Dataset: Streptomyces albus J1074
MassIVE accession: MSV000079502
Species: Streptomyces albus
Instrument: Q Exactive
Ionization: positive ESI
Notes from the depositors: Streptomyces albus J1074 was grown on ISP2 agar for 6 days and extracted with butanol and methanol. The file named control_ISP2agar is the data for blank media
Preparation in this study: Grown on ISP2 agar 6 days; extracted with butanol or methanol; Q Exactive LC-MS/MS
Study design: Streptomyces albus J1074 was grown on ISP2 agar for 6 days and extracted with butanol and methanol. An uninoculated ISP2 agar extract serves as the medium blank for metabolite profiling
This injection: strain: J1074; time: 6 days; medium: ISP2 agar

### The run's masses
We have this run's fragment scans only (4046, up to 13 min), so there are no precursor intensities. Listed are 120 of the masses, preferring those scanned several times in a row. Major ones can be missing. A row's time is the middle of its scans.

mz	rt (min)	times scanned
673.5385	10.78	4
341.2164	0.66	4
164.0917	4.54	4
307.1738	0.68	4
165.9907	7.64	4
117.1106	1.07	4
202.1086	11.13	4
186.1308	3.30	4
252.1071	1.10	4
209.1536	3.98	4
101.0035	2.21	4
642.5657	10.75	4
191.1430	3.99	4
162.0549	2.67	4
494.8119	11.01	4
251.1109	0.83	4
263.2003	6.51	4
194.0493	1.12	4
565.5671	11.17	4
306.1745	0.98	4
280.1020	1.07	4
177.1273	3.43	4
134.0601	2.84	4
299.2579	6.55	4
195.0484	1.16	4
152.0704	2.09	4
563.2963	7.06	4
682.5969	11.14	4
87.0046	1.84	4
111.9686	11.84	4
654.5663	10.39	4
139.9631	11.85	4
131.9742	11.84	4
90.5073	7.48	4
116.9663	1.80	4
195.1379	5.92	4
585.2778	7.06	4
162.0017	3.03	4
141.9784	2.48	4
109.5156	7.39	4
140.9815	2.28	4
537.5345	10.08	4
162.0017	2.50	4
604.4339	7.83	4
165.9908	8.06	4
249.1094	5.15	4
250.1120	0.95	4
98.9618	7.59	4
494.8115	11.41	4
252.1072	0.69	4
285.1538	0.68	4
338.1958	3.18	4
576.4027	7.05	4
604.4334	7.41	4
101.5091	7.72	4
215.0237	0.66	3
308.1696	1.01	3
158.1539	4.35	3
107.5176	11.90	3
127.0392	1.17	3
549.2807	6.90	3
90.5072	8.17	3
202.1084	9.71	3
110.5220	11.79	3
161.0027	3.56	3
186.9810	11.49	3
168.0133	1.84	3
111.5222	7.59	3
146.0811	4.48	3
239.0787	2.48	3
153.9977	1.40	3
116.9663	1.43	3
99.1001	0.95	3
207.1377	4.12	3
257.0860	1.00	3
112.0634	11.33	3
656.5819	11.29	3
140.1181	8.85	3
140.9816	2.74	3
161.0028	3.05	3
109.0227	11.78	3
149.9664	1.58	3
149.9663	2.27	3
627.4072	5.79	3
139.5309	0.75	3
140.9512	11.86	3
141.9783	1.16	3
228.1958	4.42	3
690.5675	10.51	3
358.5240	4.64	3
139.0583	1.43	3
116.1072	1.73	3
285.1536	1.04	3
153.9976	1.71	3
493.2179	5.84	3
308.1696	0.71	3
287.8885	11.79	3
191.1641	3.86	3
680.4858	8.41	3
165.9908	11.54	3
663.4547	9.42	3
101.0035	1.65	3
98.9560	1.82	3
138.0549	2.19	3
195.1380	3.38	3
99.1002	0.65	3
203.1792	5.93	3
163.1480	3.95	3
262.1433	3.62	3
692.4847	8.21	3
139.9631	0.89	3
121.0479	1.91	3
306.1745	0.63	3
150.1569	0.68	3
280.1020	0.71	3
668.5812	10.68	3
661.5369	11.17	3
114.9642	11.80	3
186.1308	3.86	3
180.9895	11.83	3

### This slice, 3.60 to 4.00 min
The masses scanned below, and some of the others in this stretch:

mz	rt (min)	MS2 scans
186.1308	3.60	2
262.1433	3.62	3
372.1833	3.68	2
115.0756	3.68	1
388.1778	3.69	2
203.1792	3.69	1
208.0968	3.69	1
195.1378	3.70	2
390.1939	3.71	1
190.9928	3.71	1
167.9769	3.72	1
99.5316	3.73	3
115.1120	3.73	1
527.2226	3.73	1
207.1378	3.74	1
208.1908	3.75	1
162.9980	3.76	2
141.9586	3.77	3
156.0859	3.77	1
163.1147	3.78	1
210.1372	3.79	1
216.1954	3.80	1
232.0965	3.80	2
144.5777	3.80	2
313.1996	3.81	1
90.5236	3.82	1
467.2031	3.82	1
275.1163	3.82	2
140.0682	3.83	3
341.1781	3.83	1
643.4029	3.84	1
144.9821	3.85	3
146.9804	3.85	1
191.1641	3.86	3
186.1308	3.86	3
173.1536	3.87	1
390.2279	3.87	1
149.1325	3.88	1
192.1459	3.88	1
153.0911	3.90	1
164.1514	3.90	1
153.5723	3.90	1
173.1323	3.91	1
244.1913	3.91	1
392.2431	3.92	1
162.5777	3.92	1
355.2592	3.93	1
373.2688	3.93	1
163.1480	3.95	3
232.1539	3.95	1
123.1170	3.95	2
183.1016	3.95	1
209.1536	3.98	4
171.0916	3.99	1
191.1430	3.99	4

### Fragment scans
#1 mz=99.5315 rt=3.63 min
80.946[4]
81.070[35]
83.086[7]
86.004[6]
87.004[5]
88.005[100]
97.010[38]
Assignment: No formula scored well. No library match.

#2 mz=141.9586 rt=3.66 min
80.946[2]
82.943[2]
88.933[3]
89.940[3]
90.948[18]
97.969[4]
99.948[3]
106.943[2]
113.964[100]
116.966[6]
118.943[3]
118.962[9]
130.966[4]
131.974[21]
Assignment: Reads as inorganic or metal-containing ion.

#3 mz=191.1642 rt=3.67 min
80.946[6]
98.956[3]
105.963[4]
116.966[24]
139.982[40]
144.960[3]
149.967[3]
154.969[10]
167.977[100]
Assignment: Reads as inorganic or metal-containing ion.

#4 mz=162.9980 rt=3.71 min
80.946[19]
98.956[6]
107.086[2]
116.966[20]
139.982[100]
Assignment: Reads as inorganic or metal-containing ion.

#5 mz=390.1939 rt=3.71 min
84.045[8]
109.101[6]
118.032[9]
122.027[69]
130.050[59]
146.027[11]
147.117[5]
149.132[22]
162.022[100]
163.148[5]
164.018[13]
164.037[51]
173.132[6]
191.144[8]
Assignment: C18H32NO6S+; most likely C18H31NO6S as [M+H]+. No structure assigned. Class: Carboxylic acids and derivatives.
Peaks:
- 84.045 C4H6NO+
- 109.101 C8H13+
- 118.032 C4H8NOS+
- 122.027 C3H8NO2S+
- 130.050 C5H8NO3+
- 146.027 C5H8NO2S+
- 147.117 C11H15+
- 149.132 C11H17+
- 162.022 C5H8NO3S+
- 163.148 C12H19+
- 164.018 C8H6NOS+
- 164.037 C5H10NO3S+
- 173.132 C13H17+
- 191.144 C13H19O+

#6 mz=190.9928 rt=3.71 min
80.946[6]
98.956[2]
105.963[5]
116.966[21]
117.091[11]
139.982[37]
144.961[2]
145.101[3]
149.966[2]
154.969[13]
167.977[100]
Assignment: Reads as inorganic or metal-containing ion.

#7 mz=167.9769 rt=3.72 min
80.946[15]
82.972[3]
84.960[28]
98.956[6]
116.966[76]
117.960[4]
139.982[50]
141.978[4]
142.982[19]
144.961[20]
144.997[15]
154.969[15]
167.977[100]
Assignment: Reads as inorganic or metal-containing ion.

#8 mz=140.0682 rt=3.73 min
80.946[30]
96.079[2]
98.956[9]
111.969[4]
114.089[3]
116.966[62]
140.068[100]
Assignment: Reads as inorganic or metal-containing ion.

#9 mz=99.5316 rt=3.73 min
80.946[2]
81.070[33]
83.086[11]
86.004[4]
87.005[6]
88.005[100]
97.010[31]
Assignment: No formula scored well. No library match.

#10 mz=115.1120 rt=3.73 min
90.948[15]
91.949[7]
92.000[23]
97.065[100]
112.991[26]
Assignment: Ion formula probably C7H15O+. A better scan would help confirm this. Much of the strong signal is not assigned to this ion.

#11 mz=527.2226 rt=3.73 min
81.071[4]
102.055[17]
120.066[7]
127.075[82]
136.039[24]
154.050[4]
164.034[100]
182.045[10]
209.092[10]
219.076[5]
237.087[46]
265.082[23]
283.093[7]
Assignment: Ion formula C24H35N2O11+; adduct and structure open.
Peaks:
- 102.055 C4H8NO2+
- 120.066 C4H10NO3+
- 127.075 C7H11O2+
- 136.039 C7H6NO2+
- 164.034 C8H6NO3+
- 182.045 C8H8NO4+
- 209.092 C10H13N2O3+
- 219.076 C11H11N2O3+
- 237.087 C11H13N2O4+
- 265.082 C12H13N2O5+
- 283.093 C12H15N2O6+

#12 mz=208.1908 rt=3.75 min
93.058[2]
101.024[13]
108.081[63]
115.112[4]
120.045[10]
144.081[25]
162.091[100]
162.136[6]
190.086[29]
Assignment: Ion formula probably C10H26NO3+. This spectrum alone may not be enough to confirm it. Much of the strong signal is not assigned to this ion.

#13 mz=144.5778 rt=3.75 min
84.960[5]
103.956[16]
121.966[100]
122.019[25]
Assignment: Reads as inorganic or metal-containing ion.

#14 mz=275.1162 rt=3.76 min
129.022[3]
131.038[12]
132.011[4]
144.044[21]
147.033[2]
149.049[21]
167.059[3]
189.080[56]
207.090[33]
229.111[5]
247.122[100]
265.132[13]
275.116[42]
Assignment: Probably not a sample metabolite as such: calcium adduct ion, CaC11H23O5+.

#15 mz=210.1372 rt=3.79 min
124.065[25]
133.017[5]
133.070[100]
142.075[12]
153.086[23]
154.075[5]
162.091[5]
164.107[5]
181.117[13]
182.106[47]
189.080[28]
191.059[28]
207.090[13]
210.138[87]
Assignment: Mass differences fit C2H4 to 182.106, C5H8 to 142.075. No formula scored well. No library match.

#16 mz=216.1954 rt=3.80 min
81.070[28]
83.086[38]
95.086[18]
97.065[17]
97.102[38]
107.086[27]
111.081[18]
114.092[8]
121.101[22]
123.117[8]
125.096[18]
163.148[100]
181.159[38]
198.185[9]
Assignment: Ion formula C12H26NO2+; adduct and structure open.
Peaks:
- 81.070 C6H9+
- 83.086 C6H11+
- 95.086 C7H11+
- 97.065 C6H9O+
- 97.102 C7H13+
- 107.086 C8H11+
- 111.081 C7H11O+
- 114.092 C6H12NO+
- 121.101 C9H13+
- 123.117 C9H15+
- 163.148 C12H19+ (2 H2O + NH3 lost)
- 181.159 C12H21O+ (H2O + NH3 lost)
- 198.185 C12H24NO+ (H2O lost)

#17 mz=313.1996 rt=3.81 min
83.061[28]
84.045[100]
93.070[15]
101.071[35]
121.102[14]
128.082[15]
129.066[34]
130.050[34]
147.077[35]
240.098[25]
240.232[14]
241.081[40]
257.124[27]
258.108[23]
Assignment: By mass alone: 128.082 C5H10N3O+, 121.102 C9H13+, 101.071 C4H9N2O+, 93.070 C7H9+, 84.045 C4H6NO+, 83.061 C4H7N2+. Commonly read as 84.045 (glutamate or glutamine fragment), though other structures fit. No formula scored well. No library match.

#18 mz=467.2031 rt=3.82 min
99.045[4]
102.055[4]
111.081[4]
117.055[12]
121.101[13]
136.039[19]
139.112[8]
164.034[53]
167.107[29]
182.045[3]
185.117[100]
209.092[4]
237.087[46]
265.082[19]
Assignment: C22H31N2O9+; most likely C22H30N2O9 as [M+H]+. No structure assigned.
Peaks:
- 117.055 C5H9O3+
- 121.101 C9H13+
- 136.039 C7H6NO2+
- 139.112 C9H15O+
- 164.034 C8H6NO3+
- 167.107 C10H15O2+
- 185.117 C10H17O3+
- 209.092 C10H13N2O3+
- 237.087 C11H13N2O4+
- 265.082 C12H13N2O5+

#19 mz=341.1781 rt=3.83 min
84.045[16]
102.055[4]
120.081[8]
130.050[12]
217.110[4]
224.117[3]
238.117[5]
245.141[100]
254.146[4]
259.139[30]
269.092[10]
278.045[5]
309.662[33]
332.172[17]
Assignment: By mass alone: 130.050 C5H8NO3+, 120.081 C8H10N+, 84.045 C4H6NO+. Commonly read as 84.045 (glutamate or glutamine fragment), though other structures fit. No formula scored well. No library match.

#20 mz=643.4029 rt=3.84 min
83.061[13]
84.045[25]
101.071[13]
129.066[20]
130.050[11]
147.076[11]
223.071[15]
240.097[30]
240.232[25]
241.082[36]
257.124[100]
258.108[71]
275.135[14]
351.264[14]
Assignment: By mass alone: 147.076 C5H11N2O3+, 130.050 C5H8NO3+, 129.066 C5H9N2O2+, 101.071 C4H9N2O+, 84.045 C4H6NO+, 83.061 C4H7N2+. Commonly read as 84.045 (glutamate or glutamine fragment), though other structures fit. No formula scored well. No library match.

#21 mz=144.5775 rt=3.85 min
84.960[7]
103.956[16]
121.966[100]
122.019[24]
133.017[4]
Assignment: Reads as inorganic or metal-containing ion.

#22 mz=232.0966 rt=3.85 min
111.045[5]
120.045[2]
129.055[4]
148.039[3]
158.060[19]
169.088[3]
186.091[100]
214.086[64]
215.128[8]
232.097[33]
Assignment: Ion formula C13H14NO3+; adduct and structure open.
Peaks:
- 111.045 C6H7O2+
- 129.055 C6H9O3+
- 158.060 C10H8NO+ (C3H6O2 lost)
- 186.091 C12H12NO+ (CH2O2 lost)
- 214.086 C13H12NO2+ (H2O lost)
- 232.097 C13H14NO3+ (precursor)

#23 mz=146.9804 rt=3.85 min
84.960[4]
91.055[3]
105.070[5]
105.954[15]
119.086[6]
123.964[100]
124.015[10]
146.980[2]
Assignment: No formula scored well. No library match.

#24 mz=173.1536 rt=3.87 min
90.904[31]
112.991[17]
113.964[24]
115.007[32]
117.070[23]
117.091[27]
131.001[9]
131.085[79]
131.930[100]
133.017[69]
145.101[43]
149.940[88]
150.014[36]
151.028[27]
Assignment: Ion formula probably C10H21O2+. Much of the strong signal is not assigned to this ion.

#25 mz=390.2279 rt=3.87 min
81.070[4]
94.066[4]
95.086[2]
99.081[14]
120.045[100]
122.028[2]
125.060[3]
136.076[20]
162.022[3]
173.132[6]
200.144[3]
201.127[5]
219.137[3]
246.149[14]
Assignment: Ion formula C22H32NO5+; adduct and structure open.
Peaks:
- 81.070 C6H9+
- 99.081 C6H11O+
- 120.045 C7H6NO+
- 136.076 C8H10NO+
- 173.132 C13H17+
- 201.127 C14H17O+
- 246.149 C15H20NO2+

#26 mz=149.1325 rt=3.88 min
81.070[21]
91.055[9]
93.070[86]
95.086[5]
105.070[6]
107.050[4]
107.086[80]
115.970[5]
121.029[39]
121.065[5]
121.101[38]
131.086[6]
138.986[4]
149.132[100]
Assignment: Ion formula C11H17+; adduct and structure open.
Peaks:
- 81.070 C6H9+ (C5H8 lost)
- 91.055 C7H7+ (C4H10 lost)
- 93.070 C7H9+ (C4H8 lost)
- 95.086 C7H11+ (C4H6 lost)
- 105.070 C8H9+ (C3H8 lost)
- 107.086 C8H11+ (C3H6 lost)
- 121.101 C9H13+ (C2H4 lost)
- 149.132 C11H17+ (precursor)

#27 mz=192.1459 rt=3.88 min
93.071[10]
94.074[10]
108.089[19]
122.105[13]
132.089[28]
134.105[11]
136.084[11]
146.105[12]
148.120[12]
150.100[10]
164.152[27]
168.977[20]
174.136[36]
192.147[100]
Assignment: Ion formula C13H19O+; adduct and structure open. The selected precursor is its M+1 isotope peak.

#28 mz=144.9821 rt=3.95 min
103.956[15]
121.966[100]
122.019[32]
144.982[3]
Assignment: Reads as inorganic or metal-containing ion.

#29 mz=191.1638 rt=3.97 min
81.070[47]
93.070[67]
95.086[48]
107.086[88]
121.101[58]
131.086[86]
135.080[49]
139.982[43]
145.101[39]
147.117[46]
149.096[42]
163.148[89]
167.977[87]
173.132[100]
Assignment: Reads as inorganic or metal-containing ion. A better scan would help confirm this.

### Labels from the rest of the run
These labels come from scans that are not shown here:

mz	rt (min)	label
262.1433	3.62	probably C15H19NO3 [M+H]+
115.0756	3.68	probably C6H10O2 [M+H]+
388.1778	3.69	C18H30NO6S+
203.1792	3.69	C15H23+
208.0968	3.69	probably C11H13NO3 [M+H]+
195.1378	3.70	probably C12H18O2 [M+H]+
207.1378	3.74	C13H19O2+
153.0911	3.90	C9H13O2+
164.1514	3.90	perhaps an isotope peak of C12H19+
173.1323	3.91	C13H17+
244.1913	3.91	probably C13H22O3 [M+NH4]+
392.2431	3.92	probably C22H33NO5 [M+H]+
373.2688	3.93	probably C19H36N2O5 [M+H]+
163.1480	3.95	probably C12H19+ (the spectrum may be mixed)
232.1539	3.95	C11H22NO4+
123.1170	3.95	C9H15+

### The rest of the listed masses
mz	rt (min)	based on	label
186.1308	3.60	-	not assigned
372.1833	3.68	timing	probably [M+H-H2O]+ of the molecule that gives 390.1939 (C18H31NO6S)
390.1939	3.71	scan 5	probably C18H31NO6S [M+H]+
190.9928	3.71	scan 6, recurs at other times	probably an inorganic or metal-containing ion (perhaps background, or a peak's tail)
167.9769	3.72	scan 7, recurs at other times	probably an inorganic or metal-containing ion (perhaps background, or a peak's tail)
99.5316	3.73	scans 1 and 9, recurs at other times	not assigned (perhaps background, or a peak's tail)
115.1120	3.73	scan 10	tentatively C7H15O+ (the spectrum may be mixed)
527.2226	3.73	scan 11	C24H35N2O11+
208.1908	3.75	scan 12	tentatively C10H26NO3+ (the spectrum may be mixed)
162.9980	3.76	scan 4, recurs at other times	probably an inorganic or metal-containing ion (perhaps background, or a peak's tail)
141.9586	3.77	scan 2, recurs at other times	probably an inorganic or metal-containing ion (perhaps background, or a peak's tail)
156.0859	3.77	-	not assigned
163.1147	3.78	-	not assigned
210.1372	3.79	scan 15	not assigned
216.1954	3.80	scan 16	C12H26NO2+
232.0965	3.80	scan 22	C13H14NO3+
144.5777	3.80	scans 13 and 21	probably an inorganic or metal-containing ion
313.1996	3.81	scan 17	not assigned
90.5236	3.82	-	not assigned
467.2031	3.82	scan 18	probably C22H30N2O9 [M+H]+
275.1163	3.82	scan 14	probably a calcium adduct ion
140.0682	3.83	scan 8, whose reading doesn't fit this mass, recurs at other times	not assigned (perhaps background, or a peak's tail)
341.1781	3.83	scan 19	not assigned
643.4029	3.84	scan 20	not assigned
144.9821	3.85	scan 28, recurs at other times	probably an inorganic or metal-containing ion (perhaps background, or a peak's tail)
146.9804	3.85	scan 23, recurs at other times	not assigned (perhaps background, or a peak's tail)
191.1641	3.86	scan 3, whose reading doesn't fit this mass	not assigned
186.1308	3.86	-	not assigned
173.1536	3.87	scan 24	tentatively C10H21O2+ (the spectrum may be mixed)
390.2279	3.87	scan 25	C22H32NO5+
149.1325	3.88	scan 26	C11H17+
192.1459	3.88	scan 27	perhaps an isotope peak of C13H19O+
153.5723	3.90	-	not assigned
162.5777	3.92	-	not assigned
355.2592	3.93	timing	probably [M+H-H2O]+ of the molecule that gives 373.2688 (C19H36N2O5)
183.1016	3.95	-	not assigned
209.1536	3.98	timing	probably [M+H-H2O]+ of the molecule that gives 244.1913 (C13H22O3)
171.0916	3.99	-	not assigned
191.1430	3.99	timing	probably [M+H-2H2O]+ of the molecule that gives 244.1913 (C13H22O3)

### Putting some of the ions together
- At 3.71 min, 2 masses probably come from one molecule, C18H31NO6S: 390.1939 [M+H]+ and 372.1833 [M+H-H2O]+.
- At 3.91 min, 3 masses probably come from one molecule, C13H22O3: 244.1913 [M+NH4]+, 209.1536 [M+H-H2O]+ and 191.1430 [M+H-2H2O]+.
- At 3.93 min, 2 masses probably come from one molecule, C19H36N2O5: 373.2688 [M+H]+ and 355.2592 [M+H-H2O]+.